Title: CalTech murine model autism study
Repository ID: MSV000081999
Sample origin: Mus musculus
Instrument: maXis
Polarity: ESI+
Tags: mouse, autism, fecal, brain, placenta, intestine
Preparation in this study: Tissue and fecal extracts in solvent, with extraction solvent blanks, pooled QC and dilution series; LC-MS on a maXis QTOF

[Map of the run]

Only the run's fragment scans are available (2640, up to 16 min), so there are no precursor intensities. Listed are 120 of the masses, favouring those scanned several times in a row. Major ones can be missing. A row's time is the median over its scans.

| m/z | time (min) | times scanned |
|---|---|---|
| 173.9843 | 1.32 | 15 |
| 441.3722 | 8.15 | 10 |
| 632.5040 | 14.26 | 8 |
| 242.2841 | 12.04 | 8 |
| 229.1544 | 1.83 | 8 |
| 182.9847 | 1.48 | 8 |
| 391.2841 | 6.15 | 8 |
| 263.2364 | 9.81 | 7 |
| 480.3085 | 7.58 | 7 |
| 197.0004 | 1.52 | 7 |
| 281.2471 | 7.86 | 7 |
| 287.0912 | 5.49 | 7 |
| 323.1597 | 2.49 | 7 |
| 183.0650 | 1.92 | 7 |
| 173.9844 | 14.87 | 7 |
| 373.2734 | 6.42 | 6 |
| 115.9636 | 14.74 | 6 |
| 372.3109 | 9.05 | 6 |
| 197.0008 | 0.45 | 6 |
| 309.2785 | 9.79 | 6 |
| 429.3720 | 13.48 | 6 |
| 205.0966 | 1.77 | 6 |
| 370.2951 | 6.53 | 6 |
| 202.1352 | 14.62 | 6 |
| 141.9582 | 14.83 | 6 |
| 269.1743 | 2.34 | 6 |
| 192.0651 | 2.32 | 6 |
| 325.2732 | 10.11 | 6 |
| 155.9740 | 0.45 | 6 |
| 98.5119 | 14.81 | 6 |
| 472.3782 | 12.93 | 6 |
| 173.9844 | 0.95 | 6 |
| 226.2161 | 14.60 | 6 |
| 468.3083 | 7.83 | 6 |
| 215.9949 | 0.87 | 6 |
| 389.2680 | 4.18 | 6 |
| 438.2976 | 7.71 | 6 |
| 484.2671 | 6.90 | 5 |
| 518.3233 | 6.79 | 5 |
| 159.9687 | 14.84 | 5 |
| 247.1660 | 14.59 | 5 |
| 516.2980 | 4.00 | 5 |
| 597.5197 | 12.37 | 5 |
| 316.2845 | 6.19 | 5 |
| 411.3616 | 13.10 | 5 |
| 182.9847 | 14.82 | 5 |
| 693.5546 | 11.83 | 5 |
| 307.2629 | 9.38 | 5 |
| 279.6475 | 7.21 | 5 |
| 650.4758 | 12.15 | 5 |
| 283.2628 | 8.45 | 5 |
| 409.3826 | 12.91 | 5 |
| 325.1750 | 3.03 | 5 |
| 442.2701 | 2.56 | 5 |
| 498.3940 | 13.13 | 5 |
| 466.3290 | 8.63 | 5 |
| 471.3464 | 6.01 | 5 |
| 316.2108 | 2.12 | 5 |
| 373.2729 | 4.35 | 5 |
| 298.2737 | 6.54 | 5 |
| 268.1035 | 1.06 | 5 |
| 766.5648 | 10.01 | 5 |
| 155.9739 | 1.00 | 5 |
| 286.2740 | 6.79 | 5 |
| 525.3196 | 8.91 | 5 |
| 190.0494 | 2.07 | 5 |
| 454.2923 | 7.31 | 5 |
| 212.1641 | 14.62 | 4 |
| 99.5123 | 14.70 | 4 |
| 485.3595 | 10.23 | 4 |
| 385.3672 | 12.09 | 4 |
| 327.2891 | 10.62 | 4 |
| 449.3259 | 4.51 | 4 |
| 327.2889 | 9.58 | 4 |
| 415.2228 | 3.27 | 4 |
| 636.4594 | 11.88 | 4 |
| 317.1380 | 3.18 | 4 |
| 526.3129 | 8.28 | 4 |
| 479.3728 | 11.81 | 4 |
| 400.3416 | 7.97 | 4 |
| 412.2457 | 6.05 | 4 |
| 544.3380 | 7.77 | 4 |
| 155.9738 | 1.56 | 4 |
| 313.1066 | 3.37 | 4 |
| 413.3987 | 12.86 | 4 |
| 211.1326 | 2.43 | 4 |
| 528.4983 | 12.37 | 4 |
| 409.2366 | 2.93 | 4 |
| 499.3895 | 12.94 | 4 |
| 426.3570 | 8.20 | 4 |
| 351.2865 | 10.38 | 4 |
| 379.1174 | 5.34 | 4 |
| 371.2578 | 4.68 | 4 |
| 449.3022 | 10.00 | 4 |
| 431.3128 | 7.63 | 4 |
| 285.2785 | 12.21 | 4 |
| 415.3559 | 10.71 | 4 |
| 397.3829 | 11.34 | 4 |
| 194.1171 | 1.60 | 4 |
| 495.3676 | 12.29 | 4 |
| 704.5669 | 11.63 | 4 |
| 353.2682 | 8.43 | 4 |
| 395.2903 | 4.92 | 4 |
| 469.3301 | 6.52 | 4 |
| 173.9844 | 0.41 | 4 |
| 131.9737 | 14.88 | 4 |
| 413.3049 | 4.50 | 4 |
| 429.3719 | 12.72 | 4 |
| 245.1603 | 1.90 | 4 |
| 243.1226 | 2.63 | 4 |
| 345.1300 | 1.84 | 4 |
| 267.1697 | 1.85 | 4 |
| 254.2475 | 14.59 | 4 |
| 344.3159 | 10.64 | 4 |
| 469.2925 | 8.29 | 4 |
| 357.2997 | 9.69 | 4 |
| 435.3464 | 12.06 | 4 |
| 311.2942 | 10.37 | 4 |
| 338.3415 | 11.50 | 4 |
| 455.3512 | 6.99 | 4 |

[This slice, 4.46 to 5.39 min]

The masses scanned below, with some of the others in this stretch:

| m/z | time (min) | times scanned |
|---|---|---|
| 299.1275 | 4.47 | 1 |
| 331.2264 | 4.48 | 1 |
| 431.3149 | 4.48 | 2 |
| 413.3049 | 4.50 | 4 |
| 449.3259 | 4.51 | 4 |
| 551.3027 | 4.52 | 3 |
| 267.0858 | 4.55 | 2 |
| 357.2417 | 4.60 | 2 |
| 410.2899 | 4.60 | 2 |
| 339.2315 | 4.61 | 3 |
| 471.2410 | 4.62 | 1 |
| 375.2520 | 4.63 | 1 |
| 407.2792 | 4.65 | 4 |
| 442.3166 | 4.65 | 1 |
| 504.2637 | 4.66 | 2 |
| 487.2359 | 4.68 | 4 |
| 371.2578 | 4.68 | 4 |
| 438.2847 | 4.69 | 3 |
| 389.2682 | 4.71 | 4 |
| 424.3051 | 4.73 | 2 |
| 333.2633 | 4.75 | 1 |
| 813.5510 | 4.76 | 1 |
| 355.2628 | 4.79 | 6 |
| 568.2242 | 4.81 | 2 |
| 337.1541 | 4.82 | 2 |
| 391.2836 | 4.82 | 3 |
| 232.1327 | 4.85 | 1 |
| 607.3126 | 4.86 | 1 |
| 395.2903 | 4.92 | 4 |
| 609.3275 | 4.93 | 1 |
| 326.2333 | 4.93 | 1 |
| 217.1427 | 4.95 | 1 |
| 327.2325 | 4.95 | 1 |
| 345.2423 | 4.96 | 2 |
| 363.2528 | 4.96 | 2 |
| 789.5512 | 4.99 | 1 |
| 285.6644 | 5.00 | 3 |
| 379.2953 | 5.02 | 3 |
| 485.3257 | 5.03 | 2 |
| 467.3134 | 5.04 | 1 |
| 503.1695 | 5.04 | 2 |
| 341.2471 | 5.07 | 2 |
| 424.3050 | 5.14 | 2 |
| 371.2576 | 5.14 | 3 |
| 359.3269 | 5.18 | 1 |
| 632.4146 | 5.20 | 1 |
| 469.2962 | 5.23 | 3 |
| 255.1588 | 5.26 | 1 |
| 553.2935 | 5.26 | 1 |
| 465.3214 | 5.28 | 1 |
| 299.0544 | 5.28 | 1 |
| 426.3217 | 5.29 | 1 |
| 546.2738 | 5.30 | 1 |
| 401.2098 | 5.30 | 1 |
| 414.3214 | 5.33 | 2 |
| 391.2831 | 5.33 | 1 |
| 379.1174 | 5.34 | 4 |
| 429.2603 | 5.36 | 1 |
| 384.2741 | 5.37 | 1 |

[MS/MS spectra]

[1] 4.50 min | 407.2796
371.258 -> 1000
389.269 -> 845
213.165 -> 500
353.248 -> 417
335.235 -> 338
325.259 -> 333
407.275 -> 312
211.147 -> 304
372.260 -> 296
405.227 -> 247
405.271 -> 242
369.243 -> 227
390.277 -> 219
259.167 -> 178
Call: Likely formula C24H38O5 ([M+H]+, ion C24H39O5+).

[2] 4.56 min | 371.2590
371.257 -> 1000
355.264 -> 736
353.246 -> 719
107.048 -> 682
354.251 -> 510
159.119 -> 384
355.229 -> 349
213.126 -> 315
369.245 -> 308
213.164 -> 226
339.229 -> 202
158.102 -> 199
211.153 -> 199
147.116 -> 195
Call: Ion formula probably C24H35O3+. This scan alone may not settle the call.

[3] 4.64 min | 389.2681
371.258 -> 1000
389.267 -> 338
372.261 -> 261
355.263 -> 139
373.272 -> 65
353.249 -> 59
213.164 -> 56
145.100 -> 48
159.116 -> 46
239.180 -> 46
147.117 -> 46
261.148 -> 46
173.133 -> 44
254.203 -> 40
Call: Composition C24H37O4+; not identified further.

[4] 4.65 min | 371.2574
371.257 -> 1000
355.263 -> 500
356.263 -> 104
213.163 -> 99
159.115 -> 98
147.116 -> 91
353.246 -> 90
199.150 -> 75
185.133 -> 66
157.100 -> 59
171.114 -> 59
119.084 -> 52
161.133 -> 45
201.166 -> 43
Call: Composition C24H35O3+; not identified further.

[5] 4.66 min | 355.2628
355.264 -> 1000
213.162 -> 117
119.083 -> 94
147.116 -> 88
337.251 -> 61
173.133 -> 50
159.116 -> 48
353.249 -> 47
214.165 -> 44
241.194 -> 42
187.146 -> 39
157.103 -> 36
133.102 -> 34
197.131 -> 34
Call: Composition C24H35O2+; not identified further. May be an in-source fragment.

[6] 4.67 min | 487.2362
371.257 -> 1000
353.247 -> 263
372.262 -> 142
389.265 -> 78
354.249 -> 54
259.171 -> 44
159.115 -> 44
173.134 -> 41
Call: Ion formula probably C24H39O8S+. This scan alone may not settle the call. Much of the strong signal is not assigned to this ion.

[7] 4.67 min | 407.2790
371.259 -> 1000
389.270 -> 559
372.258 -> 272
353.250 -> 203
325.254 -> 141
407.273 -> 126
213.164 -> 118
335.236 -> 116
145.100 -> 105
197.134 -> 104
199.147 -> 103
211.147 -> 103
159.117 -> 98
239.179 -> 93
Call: Composition C24H39O5+; not identified further. This scan alone may not settle the call.

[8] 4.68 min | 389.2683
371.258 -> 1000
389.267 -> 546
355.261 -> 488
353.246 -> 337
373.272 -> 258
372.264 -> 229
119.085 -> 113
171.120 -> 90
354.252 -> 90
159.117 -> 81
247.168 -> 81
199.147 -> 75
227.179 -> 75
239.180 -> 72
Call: Composition C24H37O4+; not identified further.

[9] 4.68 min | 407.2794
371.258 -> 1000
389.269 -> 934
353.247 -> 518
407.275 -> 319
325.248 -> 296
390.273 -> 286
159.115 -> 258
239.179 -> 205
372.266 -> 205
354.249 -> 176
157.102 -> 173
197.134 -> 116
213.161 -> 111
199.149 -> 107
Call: Likely formula C24H38O5 ([M+H]+, ion C24H39O5+). This scan alone may not settle the call.
Annotated peaks: 407.275 C24H39O5+ (precursor); 389.269 C24H37O4+ (loss of H2O); 371.258 C24H35O3+ (loss of 2 H2O); 353.247 C24H33O2+ (loss of 3 H2O); 159.115 C12H15+

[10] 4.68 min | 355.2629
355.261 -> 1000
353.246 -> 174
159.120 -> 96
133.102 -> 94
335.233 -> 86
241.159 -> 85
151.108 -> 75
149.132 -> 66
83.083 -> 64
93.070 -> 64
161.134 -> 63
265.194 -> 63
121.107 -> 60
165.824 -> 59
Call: Ion formula probably C24H35O2+. May be an in-source fragment.

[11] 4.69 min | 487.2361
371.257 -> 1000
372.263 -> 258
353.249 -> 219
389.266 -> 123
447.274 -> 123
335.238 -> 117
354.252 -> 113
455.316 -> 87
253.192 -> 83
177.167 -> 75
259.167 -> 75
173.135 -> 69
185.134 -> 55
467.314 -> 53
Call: Ion formula probably C24H39O8S+. Much of the strong signal is not assigned to this ion.

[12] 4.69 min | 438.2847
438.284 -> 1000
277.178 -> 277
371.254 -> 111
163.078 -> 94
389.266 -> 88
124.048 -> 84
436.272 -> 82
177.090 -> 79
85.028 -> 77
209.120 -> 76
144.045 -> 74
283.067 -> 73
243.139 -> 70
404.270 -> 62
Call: Ion formula probably C24H40NO6+.

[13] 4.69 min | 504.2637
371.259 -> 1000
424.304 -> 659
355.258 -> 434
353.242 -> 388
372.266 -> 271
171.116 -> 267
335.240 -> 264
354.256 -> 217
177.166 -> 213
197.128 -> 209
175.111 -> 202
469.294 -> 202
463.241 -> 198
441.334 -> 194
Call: Ion formula probably C24H42NO8S+. This scan alone may not settle the call.

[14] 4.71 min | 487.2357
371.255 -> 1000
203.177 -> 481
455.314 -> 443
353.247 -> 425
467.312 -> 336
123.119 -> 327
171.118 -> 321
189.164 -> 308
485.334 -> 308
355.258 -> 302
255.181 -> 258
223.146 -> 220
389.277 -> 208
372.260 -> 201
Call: Ion formula probably C24H39O8S+. This scan alone may not settle the call. Much of the strong signal is not assigned to this ion.

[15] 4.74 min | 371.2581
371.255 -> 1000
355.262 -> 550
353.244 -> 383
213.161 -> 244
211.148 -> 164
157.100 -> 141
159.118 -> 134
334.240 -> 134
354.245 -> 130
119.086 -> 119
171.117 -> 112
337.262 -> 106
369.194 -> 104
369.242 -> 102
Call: Composition C24H35O3+; not identified further.

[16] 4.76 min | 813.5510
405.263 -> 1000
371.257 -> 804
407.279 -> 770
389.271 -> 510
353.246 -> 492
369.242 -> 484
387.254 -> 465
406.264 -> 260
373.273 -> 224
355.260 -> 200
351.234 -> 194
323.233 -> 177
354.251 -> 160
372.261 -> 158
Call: Composition C48H77O10+; not identified further.
Annotated peaks: 407.279 C24H39O5+; 405.263 C24H37O5+; 373.273 C24H37O3+; 371.257 C24H35O3+; 369.242 C24H33O3+; 353.246 C24H33O2+

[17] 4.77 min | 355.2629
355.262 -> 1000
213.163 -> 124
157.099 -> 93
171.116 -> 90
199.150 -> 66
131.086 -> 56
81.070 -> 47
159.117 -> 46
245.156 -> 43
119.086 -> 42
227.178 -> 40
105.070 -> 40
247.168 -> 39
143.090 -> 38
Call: Composition C24H35O2+; not identified further. May be an in-source fragment.

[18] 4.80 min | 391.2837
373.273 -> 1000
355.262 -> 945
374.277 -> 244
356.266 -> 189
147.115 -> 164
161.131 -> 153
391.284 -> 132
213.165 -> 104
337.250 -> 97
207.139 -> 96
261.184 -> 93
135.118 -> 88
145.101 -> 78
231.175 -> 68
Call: Composition C24H39O4+; not identified further.
Annotated peaks: 391.284 C24H39O4+ (precursor); 373.273 C24H37O3+ (loss of H2O); 355.262 C24H35O2+ (loss of 2 H2O); 261.184 C17H25O2+; 161.131 C12H17+; 145.101 C11H13+
Possible structures (probability): 3beta-Hydroxy-11-oxo-5beta-cholan-24-oic Acid, CC(CCC(=O)O)C1CCC2C3CCC4CC(O)CCC4(C)C3C(=O)CC12C as [M+H]+ 0.06; cholic acid, CC(CCC(=O)O)C1CCC2C3C(O)CC4CC(O)CCC4(C)C3CC(O)C12C as [M+H-H2O]+ 0.04; 3a,7k-chenodeoxy-cholic-acid, CC(CCC(=O)O)C1CCC2C3C(=O)CC4CC(O)CCC4(C)C3CCC12C as [M+H]+ 0.04; something else 0.86

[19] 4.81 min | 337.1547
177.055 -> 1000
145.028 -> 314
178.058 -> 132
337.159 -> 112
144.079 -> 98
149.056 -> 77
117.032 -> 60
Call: Ion formula probably C20H21N2O3+. This scan alone may not settle the call.

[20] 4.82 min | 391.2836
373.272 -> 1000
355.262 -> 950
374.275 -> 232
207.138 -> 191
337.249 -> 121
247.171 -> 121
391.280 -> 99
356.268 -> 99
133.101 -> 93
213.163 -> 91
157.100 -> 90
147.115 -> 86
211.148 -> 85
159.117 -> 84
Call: Composition C24H39O4+; not identified further.
Annotated peaks: 391.280 C24H39O4+ (precursor); 373.272 C24H37O3+ (loss of H2O); 355.262 C24H35O2+ (loss of 2 H2O); 213.163 C16H21+; 211.148 C16H19+; 157.100 C12H13+; 133.101 C10H13+
Possible structures (probability): 3beta-Hydroxy-11-oxo-5beta-cholan-24-oic Acid, CC(CCC(=O)O)C1CCC2C3CCC4CC(O)CCC4(C)C3C(=O)CC12C as [M+H]+ 0.06; cholic acid, CC(CCC(=O)O)C1CCC2C3C(O)CC4CC(O)CCC4(C)C3CC(O)C12C as [M+H-H2O]+ 0.04; 3a,7k-chenodeoxy-cholic-acid, CC(CCC(=O)O)C1CCC2C3C(=O)CC4CC(O)CCC4(C)C3CCC12C as [M+H]+ 0.04; something else 0.86

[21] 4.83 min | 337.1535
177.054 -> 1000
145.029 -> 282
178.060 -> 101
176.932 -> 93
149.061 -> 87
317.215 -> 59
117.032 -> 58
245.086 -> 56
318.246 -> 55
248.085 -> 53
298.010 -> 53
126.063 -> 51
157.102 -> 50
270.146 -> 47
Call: Likely COc1cc(C=CC(=O)NCCc2c[nH]c3ccccc23)ccc1O (C20H20N2O3, [M+H]+).
Annotated peaks: 177.054 C10H9O3+ feruloyl acylium; 117.032 C8H5O+
Possible structures for C20H20N2O3 [M+H]+ (probability): COc1cc(C=CC(=O)NCCc2c[nH]c3ccccc23)ccc1O 0.71; something else 0.29

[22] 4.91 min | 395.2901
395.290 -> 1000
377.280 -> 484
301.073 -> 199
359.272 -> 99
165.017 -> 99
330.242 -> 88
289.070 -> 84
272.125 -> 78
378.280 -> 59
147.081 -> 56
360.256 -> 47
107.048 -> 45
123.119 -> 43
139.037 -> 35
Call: Likely formula C22H38N2O4 ([M+H]+, ion C22H39N2O4+).
Annotated peaks: 377.280 C22H37N2O3+ (loss of H2O); 330.242 C21H32NO2+; 165.017 C8H5O4+

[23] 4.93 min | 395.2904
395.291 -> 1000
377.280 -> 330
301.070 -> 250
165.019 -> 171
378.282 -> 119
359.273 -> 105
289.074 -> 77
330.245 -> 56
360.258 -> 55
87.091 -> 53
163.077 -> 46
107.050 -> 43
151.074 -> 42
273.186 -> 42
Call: Composition C22H39N2O4+; not identified further. This scan alone may not settle the call.

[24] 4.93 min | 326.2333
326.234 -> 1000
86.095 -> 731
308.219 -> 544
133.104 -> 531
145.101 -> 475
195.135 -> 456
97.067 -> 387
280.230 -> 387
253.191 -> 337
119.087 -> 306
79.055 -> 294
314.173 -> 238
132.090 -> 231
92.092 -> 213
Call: Not annotated.

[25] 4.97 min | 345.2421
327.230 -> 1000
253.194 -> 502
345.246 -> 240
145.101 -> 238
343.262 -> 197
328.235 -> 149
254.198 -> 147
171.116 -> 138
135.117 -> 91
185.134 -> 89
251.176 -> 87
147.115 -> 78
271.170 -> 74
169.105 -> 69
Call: Composition C22H33O3+; not identified further.
Annotated peaks: 327.230 C22H31O2+ (loss of H2O); 253.194 C19H25+ (loss of C3H8O3); 171.116 C13H15+; 145.101 C11H13+; 135.117 C10H15+
Possible structures for C22H32O3 [M+H]+ (probability): Medrysone, CC(=O)C1CCC2C3CC(C)C4=CC(=O)CCC4(C)C3C(O)CC12C 0.16; CCC1CC2C3CCC4=CC(=O)CCC4C3CCC2(C)C1C(=O)CO 0.04; something else 0.80

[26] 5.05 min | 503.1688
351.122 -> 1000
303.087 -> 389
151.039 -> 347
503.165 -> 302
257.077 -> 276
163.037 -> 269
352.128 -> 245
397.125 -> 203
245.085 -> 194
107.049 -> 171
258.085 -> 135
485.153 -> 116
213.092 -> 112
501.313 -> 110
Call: Composition C29H27O8+; not identified further. This scan alone may not settle the call.

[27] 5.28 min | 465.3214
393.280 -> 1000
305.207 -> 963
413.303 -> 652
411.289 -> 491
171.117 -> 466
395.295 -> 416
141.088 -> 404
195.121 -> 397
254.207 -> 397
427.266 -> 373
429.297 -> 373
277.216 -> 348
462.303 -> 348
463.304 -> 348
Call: Ion formula probably C27H45O6+. Much of the strong signal is not assigned to this ion.

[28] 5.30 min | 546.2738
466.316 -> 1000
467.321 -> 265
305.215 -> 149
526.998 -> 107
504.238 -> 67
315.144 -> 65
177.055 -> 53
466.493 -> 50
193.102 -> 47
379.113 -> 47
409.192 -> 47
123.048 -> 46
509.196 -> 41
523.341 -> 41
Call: Neutral losses: SO3 to 466.316. Formula candidates: C26H46NO7P2+, score 0.15.

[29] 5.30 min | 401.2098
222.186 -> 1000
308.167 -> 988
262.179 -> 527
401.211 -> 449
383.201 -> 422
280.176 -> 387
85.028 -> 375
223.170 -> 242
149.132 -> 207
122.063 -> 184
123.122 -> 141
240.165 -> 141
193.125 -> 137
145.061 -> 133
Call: Fragments with one fitting formula: 149.132 C11H17+, 85.028 C4H5O2+.

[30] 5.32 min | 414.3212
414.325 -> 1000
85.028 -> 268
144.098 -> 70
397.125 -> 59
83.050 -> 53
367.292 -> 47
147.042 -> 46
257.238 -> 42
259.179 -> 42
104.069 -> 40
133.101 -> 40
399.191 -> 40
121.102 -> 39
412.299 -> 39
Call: Fragments with one fitting formula: 133.101 C10H13+, 85.028 C4H5O2+.

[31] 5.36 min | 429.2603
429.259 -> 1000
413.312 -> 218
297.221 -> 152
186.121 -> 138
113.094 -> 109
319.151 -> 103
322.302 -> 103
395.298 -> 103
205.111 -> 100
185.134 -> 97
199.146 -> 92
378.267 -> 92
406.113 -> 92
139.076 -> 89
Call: Composition C24H38NaO5+; not identified further. This ion alone may not settle the call.

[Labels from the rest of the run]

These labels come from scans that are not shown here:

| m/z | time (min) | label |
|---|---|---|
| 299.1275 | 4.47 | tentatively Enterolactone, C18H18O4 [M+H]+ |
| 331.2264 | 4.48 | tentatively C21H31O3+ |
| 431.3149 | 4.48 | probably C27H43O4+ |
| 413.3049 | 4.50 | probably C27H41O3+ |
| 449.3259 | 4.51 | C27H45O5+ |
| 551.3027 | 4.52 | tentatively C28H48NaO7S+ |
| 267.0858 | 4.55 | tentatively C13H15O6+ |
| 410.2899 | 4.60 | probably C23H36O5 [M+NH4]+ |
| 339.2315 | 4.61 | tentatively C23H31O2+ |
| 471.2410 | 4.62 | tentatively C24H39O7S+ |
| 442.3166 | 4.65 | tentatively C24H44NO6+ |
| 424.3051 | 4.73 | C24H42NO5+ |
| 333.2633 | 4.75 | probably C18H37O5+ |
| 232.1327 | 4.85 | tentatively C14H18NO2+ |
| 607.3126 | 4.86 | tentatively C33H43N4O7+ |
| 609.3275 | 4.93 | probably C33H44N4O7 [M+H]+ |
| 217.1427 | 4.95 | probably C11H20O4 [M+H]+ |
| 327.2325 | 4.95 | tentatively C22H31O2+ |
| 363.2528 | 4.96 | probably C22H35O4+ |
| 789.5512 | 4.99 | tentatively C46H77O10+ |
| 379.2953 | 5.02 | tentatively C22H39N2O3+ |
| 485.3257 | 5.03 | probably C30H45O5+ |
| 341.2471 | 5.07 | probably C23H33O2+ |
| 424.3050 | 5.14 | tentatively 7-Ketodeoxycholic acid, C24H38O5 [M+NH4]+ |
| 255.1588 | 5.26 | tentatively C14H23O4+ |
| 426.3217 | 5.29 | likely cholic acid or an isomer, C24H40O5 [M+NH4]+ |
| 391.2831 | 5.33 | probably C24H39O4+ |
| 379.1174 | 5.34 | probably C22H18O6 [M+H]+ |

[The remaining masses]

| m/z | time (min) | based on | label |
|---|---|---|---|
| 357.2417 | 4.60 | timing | probably [M+H-2H2O]+ of the molecule that gives 410.2899 (C23H36O5) |
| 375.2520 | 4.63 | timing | probably [M+H-H2O]+ of the molecule that gives 410.2899 (C23H36O5) |
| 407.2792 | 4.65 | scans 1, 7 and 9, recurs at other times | probably C24H38O5 [M+H]+ (perhaps background, or a peak's tail) |
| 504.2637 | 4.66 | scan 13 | tentatively C24H42NO8S+ |
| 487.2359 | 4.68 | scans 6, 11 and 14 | tentatively C24H39O8S+ (the spectrum may be mixed) |
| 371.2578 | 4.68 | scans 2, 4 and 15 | tentatively C24H35O3+ |
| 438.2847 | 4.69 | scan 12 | tentatively C24H40NO6+ |
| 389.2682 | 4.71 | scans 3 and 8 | probably C24H37O4+ |
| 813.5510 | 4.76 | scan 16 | C48H77O10+ |
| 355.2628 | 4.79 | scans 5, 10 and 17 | probably C24H35O2+ |
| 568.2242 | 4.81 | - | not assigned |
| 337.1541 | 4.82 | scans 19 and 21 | likely COc1cc(C=CC(=O)NCCc2c[nH]c3ccccc23)ccc1O, C20H20N2O3 [M+H]+ |
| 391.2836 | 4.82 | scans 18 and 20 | C24H39O4+ |
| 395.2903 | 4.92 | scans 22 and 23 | probably C22H38N2O4 [M+H]+ |
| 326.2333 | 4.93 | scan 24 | not assigned |
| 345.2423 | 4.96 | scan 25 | C22H33O3+ |
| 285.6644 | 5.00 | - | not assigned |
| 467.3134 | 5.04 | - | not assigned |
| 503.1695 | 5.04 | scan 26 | probably C29H27O8+ |
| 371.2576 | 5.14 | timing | probably [M+H-2H2O]+ of the molecule that gives 424.3050 (tentatively 7-Ketodeoxycholic acid) |
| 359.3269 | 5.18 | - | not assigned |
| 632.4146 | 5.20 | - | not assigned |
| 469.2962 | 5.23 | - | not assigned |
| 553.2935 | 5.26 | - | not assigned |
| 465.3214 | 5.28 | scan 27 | tentatively C27H45O6+ (the spectrum may be mixed) |
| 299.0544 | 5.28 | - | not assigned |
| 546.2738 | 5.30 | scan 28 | not assigned |
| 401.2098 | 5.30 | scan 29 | not assigned |
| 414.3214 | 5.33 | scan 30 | not assigned |
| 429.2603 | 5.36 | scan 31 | probably C24H38NaO5+ |
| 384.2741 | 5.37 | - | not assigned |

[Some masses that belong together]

- At 4.60 min, 3 masses probably come from one molecule, C23H36O5: 410.2899 [M+NH4]+, 375.2520 [M+H-H2O]+ and 357.2417 [M+H-2H2O]+.
- At 5.14 min, 2 masses probably come from one molecule, tentatively 7-Ketodeoxycholic acid (C24H38O5): 424.3050 [M+NH4]+ and 371.2576 [M+H-2H2O]+.